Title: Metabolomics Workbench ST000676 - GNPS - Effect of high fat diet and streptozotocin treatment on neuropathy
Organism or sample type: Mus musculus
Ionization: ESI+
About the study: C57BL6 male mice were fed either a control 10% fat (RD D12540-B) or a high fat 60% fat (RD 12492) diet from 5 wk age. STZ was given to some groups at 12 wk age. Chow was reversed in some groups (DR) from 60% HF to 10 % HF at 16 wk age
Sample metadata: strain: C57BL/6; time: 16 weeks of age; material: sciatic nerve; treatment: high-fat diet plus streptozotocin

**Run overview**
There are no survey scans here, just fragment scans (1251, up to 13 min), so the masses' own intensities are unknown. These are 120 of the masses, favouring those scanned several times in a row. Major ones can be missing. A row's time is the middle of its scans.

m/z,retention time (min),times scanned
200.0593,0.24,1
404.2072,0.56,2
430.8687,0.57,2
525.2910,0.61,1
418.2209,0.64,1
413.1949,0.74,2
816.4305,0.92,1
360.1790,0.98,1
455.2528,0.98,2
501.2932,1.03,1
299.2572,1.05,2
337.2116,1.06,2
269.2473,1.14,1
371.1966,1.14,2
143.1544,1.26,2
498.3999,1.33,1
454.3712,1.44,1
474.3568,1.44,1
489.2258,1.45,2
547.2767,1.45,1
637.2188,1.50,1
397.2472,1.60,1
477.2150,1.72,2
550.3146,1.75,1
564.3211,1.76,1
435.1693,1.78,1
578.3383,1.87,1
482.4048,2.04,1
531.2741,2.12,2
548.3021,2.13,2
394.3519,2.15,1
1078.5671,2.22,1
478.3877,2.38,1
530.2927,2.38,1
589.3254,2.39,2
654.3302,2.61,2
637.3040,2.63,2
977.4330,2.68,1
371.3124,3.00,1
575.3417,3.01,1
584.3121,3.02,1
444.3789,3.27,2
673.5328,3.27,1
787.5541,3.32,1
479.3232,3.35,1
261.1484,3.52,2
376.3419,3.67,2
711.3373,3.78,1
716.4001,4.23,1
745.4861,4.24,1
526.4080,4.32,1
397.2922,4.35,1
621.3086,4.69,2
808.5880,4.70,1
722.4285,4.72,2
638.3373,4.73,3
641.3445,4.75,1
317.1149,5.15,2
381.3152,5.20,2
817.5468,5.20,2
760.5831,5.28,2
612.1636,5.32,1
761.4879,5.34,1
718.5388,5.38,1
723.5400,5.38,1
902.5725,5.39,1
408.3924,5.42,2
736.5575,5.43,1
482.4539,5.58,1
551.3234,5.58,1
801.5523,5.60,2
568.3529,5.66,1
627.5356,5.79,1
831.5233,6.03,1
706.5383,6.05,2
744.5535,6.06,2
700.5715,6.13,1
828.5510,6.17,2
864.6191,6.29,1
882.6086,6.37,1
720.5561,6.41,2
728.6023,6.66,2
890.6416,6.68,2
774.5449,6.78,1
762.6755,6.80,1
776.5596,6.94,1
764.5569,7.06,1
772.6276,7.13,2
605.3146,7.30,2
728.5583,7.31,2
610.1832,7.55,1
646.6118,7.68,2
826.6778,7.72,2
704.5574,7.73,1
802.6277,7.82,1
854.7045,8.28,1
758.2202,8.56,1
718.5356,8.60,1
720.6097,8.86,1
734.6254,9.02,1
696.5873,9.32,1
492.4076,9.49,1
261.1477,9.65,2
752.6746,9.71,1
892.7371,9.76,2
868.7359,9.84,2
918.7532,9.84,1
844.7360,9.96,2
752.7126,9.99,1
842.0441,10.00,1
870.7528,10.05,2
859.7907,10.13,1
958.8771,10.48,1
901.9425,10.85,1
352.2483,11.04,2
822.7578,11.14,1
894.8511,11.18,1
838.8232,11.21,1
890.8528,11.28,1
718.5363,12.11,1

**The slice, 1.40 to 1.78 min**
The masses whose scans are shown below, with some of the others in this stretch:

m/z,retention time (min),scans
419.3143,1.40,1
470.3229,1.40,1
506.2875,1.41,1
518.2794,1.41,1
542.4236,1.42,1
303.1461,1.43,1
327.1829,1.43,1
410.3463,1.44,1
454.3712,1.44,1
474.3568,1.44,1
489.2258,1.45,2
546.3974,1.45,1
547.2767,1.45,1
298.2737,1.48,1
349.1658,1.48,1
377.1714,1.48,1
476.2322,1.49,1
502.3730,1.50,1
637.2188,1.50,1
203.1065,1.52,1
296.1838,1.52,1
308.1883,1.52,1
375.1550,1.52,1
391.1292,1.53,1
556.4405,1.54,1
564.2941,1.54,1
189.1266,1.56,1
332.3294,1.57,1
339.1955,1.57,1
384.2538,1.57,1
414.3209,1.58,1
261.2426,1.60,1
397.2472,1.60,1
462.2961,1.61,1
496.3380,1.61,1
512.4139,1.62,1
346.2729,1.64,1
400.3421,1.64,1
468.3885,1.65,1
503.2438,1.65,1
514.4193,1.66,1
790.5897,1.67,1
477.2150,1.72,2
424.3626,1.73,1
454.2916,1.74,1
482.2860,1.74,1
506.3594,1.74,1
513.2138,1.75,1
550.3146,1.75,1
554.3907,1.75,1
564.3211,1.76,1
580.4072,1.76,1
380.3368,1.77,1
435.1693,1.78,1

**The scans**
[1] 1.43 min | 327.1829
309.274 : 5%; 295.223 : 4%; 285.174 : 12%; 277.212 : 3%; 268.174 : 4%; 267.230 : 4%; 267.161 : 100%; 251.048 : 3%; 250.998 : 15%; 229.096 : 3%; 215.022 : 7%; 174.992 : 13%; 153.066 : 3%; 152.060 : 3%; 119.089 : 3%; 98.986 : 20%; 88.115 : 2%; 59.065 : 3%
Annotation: Mass differences fit C2H2O to 285.174, C2H4O2 to 267.161. Ranked ion formulas (unconfirmed): C16H28N2O3P+, score 0.13.

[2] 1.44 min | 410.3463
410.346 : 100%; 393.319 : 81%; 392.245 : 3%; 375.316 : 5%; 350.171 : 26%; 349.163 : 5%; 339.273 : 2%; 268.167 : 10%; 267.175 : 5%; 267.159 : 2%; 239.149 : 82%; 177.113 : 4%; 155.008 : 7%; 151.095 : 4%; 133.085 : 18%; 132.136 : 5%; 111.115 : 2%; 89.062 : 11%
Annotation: Ion C21H48NO6+, likely [M+NH4]+ of C21H44O6; structure open. (p = 0.92). Likely class: Organooxygen compounds. This scan alone may not settle the call.
Candidates for C21H44O6 [M+NH4]+, with the chance of each:
2-[2-[2-[2-(2-undecoxyethoxy)ethoxy]ethoxy]ethoxy]ethanol, CCCCCCCCCCCOCCOCCOCCOCCOCCO 0.42
CCCCCCCC(C)CCOCCOCCOCCOCCOCCO 0.03
CC(C)CCCCCCCCOCCOCCOCCOCCOCCO 0.03
something else 0.52
Fragment ions:
151.095 C6H15O4+
239.149 C10H23O6+ loss of C11H25N
393.319 C21H45O6+ loss of NH3
410.346 C21H48NO6+ precursor

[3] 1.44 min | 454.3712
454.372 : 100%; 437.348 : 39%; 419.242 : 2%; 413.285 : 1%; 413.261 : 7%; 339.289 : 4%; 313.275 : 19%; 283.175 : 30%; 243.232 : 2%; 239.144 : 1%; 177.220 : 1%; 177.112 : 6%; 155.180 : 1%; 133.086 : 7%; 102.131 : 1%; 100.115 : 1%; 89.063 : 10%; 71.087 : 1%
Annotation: Ion C23H52NO7+, likely [M+NH4]+ of C23H48O7; structure open. (p = 0.95). Likely class: Organooxygen compounds.
Candidates for C23H48O7 [M+NH4]+, with the chance of each:
CCCCCCCCCCCOCCOCCOCCOCCOCCOCCO 0.39
CCCCCCCCCC(C)OCCOCCOCCOCCOCCOCCO (in silico) 0.03
something else 0.58
Fragment ions:
133.086 C6H13O3+
177.112 C8H17O4+
243.232 C15H31O2+
283.175 C12H27O7+ loss of C11H25N
339.289 C21H39O3+
437.348 C23H49O7+ loss of NH3
454.372 C23H52NO7+ precursor

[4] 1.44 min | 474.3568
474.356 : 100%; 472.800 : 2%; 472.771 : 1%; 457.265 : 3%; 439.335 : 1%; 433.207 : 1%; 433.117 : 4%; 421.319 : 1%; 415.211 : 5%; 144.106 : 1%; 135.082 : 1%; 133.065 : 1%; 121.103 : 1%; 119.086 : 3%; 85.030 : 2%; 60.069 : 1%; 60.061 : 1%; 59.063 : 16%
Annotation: Ion formula probably C29H48NO4+. This scan alone may not settle the call.

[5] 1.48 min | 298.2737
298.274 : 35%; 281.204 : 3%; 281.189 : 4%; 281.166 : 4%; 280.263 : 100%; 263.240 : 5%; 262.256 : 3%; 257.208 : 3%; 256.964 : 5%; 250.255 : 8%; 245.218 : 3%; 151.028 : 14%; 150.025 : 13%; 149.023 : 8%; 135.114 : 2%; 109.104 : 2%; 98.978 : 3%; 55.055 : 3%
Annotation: Ion formula probably C18H36NO2+. This scan alone may not settle the call. (p = 0.80).
Fragment ions:
280.263 C18H34NO+ loss of H2O
298.274 C18H36NO2+ precursor

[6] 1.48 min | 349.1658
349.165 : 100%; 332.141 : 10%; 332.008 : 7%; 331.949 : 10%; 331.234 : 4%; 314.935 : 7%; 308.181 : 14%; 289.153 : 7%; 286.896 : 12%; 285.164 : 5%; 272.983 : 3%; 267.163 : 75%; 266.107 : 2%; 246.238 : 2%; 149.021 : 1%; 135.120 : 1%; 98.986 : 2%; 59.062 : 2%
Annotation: Ranked ion formulas (unconfirmed): C18H26N2O3P+, score 0.53; C19H26ClN2O2+, score 0.10. The first would be C18H25N2O3P as [M+H]+.

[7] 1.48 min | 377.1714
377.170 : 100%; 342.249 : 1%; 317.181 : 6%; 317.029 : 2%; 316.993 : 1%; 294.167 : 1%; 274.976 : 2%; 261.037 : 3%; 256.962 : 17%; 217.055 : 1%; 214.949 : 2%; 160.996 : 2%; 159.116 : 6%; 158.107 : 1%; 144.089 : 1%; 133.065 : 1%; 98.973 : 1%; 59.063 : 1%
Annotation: Ion formula C22H26NaO4+; adduct and structure open. Another ion of the same compound would help confirm this.

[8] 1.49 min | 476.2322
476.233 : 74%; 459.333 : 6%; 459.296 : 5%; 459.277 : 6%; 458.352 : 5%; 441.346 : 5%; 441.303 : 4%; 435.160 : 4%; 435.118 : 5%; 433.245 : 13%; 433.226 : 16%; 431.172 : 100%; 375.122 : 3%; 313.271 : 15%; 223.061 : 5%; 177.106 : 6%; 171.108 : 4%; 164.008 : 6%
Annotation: Mass differences fit HNCO to 433.226, C2H7N to 431.172.

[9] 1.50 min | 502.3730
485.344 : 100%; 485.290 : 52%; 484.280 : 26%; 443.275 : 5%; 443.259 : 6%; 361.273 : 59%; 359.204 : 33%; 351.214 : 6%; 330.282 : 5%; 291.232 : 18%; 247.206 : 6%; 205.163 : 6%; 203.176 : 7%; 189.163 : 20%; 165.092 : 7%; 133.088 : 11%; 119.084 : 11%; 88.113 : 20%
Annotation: Tentatively CCCCCCCCCc1ccc(OCCOCCOCCOCCOCCOCCO)cc1 or a related isomer (C27H48O7, [M+NH4]+).

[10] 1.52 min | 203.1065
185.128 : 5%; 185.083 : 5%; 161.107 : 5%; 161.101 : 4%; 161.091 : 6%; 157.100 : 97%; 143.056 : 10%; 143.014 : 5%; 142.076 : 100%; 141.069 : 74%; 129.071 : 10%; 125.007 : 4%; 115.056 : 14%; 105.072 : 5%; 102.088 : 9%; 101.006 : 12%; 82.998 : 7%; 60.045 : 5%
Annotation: Low-mass fragments fit 161.107 C10H13N2+.

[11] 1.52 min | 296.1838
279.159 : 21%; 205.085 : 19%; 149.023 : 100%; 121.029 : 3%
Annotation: Tentatively Dibutyl phthalate, CCCCOC(=O)c1ccccc1C(=O)OCCCC or a related isomer (C16H22O4, [M+NH4]+). (p = 0.53). Likely class: Benzene and substituted derivatives.
Fragment ions:
149.023 C8H5O3+
279.159 C16H23O4+ loss of NH3

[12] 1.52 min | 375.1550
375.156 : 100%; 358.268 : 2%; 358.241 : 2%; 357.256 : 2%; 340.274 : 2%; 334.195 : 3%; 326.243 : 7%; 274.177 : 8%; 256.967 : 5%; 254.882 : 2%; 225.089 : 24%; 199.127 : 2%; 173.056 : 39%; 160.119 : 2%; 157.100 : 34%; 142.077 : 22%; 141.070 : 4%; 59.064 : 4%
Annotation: Ion C22H24NaO4+, likely [M+Na]+ of C22H24O4; structure open. (p = 0.75).
Fragment ions:
141.070 C11H9+
142.077 C11H10+•
157.100 C12H13+
173.056 C9H10NaO2+
225.089 C13H14NaO2+ loss of C9H10O2
375.156 C22H24NaO4+ precursor

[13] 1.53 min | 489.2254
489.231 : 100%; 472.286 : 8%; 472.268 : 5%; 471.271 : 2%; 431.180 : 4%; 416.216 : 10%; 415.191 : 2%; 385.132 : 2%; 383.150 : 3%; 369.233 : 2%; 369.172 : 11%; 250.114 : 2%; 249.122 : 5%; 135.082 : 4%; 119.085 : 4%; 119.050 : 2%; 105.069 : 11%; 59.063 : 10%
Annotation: Low-mass fragments fit 119.085 C9H11+, 105.069 C8H9+.

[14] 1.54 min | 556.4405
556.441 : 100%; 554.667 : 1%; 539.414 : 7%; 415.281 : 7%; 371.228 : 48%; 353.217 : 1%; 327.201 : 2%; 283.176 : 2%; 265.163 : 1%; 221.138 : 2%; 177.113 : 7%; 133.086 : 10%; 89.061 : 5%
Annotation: [M+NH4]+ of C28H58O9; probably Octaethylene glycol monododecyl ether, CCCCCCCCCCCCOCCOCCOCCOCCOCCOCCOCCOCCO or a near isomer. (p = 0.71). Likely class: Organooxygen compounds.
Fragment ions:
89.061 C4H9O2+
133.086 C6H13O3+
177.113 C8H17O4+
283.176 C12H27O7+
327.201 C14H31O8+
371.228 C16H35O9+ loss of C12H27N
539.414 C28H59O9+ loss of NH3
556.441 C28H62NO9+ precursor

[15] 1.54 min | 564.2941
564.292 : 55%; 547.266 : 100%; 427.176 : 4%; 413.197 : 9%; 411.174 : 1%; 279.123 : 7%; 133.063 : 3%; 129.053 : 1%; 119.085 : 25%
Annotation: Ion formula probably C33H42NO7+. (p = 0.57).
Fragment ions:
119.085 C9H11+
279.123 C15H19O5+
413.197 C24H29O6+ loss of C9H13NO
547.266 C33H39O7+ loss of NH3
564.292 C33H42NO7+ precursor

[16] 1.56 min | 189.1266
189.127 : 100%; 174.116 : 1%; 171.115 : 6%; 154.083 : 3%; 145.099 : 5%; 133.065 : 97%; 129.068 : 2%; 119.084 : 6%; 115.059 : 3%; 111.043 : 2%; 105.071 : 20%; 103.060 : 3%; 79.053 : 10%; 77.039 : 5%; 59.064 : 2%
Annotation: Ion formula probably C13H17O+. Another ion of the same compound would help confirm this. (p = 0.77).
Fragment ions:
77.039 C6H5+ loss of C7H12O
79.053 C6H7+ loss of C7H10O
133.065 C9H9O+ loss of C4H8
171.115 C13H15+ loss of H2O
189.127 C13H17O+ precursor

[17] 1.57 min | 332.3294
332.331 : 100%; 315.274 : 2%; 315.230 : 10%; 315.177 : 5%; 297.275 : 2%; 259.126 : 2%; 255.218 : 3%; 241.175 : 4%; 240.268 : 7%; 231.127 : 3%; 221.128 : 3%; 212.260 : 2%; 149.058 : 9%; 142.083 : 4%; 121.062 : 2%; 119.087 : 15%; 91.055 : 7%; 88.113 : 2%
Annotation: Ion formula C23H42N+; adduct and structure open. This scan alone may not settle the call.

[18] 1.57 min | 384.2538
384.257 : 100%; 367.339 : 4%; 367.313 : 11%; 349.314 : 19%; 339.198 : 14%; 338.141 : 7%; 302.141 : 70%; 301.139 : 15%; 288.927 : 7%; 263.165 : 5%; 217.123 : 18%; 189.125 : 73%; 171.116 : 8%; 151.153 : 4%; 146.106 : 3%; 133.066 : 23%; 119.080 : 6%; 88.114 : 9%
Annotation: Ion formula probably C24H34NO3+. This scan alone may not settle the call.

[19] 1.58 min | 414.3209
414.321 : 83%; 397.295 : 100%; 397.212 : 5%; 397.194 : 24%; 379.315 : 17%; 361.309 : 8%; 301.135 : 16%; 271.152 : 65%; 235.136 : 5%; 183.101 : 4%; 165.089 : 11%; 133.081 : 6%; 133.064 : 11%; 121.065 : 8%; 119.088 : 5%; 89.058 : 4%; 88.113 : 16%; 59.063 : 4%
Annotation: Ion C23H44NO5+, likely [M+NH4]+ of C23H40O5; structure open. This scan alone may not settle the call. (p = 0.93).
Fragment ions:
121.065 C8H9O+
133.064 C9H9O+
183.101 C10H15O3+
271.152 C14H23O5+ loss of C9H21N
397.295 C23H41O5+ loss of NH3
414.321 C23H44NO5+ precursor

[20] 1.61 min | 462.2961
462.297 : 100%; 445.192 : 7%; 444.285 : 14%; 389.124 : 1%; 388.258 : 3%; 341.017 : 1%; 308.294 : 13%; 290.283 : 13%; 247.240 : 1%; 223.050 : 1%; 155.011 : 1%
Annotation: Tentatively the lipid LPE O-18:3 (C23H44NO6P, [M+H]+). Another ion of the same compound would help confirm this. (p = 0.57).
Fragment ions:
155.011 C3H8O5P+
247.240 C18H31+
290.283 C20H36N+ loss of C3H9O6P
308.294 C20H38NO+ loss of C3H7O5P
388.258 C20H39NO4P+ loss of C3H6O2
444.285 C23H43NO5P+ loss of H2O
462.297 C23H45NO6P+ precursor

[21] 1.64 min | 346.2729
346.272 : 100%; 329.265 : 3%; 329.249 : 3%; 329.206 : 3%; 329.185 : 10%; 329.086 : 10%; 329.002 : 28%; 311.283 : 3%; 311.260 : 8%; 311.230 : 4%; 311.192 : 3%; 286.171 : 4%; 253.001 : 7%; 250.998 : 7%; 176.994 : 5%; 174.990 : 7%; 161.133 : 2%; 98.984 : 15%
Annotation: Ion formula probably C22H36NO2+.

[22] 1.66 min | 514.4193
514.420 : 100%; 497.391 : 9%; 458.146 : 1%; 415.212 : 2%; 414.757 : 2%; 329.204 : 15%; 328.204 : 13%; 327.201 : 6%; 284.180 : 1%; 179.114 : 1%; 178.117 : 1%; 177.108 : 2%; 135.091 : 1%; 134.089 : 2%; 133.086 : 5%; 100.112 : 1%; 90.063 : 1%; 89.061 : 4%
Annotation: Mass differences fit NH3 to 497.391. Low-mass fragments fit 135.091 C8H11N2+, 100.112 C6H14N+.

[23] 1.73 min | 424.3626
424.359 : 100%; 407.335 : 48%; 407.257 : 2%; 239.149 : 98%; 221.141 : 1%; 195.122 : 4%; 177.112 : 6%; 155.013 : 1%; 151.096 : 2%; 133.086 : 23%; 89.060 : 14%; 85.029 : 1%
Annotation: Mass differences fit NH3 to 407.335. Low-mass fragments fit 89.060 C4H9O2+.

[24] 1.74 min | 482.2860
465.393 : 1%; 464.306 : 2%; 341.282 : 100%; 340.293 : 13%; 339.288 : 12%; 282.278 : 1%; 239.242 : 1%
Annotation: Probably PE 17:0, C22H44NO8P, as [M+H]+. This scan alone may not settle the call. (p = 0.80).
Fragment ions:
339.288 C21H39O3+ loss of CH6NO5P

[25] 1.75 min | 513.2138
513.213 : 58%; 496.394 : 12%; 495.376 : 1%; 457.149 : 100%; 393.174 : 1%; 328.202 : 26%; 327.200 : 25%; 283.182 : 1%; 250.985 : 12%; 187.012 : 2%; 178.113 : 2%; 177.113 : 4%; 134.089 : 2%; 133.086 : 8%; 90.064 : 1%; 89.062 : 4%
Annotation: Mass differences fit C4H8 to 457.149. Low-mass fragments fit 133.086 C6H13O3+.

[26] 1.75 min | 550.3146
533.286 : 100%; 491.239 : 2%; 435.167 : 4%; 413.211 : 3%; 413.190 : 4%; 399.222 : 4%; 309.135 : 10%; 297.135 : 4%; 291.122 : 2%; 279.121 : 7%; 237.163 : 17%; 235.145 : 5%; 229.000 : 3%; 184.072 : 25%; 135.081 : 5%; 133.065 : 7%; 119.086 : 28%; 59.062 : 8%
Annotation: Mass differences fit NH3 to 533.286. Low-mass fragments fit 119.086 C9H11+. Ranked ion formulas (unconfirmed): C26H49NO9P+, score 0.41.

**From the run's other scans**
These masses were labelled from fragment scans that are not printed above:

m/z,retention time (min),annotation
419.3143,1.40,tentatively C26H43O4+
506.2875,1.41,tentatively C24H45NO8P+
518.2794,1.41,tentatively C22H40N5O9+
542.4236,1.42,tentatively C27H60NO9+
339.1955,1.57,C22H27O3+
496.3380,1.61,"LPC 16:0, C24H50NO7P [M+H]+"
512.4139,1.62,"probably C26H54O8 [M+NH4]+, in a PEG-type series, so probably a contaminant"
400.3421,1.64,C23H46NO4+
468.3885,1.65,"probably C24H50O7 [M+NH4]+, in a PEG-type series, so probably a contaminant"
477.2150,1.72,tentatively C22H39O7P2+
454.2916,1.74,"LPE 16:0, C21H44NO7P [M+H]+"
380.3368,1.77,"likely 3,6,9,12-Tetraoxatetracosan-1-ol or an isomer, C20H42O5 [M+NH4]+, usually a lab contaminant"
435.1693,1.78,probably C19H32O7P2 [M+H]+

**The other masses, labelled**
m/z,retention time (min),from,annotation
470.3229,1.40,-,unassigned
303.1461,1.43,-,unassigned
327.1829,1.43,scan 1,unassigned
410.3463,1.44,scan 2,probably C21H44O6 [M+NH4]+
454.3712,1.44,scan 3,probably C23H48O7 [M+NH4]+
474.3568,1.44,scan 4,tentatively C29H48NO4+
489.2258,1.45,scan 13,unassigned
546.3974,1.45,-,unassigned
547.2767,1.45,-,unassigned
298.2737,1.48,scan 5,tentatively C18H36NO2+
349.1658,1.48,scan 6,unassigned
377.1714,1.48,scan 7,probably C22H26NaO4+
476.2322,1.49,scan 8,unassigned
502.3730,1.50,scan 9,"tentatively CCCCCCCCCc1ccc(OCCOCCOCCOCCOCCOCCO)cc1 or an isomer, C27H48O7 [M+NH4]+, usually a lab contaminant"
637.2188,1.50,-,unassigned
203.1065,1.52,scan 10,unassigned
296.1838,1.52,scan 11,"tentatively Dibutyl phthalate or an isomer, C16H22O4 [M+NH4]+, usually a lab contaminant"
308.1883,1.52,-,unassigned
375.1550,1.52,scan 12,probably C22H24O4 [M+Na]+
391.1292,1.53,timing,probably [M+K]+ of the molecule that gives 375.1550 (C22H24O4)
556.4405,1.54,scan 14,"likely Octaethylene glycol monododecyl ether or an isomer, C28H58O9 [M+NH4]+, usually a lab contaminant"
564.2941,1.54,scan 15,tentatively C33H42NO7+
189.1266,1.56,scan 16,tentatively C13H17O+
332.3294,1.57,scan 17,probably C23H42N+
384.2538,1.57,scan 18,tentatively C24H34NO3+
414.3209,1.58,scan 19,probably C23H40O5 [M+NH4]+
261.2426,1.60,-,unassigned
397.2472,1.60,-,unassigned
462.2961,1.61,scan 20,"tentatively LPE O-18:3, C23H44NO6P [M+H]+"
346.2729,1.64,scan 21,tentatively C22H36NO2+
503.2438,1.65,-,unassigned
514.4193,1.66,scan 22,unassigned
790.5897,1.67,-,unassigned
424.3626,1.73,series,"likely a PEG-type polymer or detergent, one of a series 44.026 Da apart in neutral mass"
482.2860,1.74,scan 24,"likely PE 17:0, C22H44NO8P [M+H]+"
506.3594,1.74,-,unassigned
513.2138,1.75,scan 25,unassigned
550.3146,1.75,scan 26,unassigned
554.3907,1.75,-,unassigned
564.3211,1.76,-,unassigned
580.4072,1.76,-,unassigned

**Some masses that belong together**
- At 1.52 min, 2 masses probably come from one molecule, C22H24O4: 375.1550 [M+Na]+ and 391.1292 [M+K]+.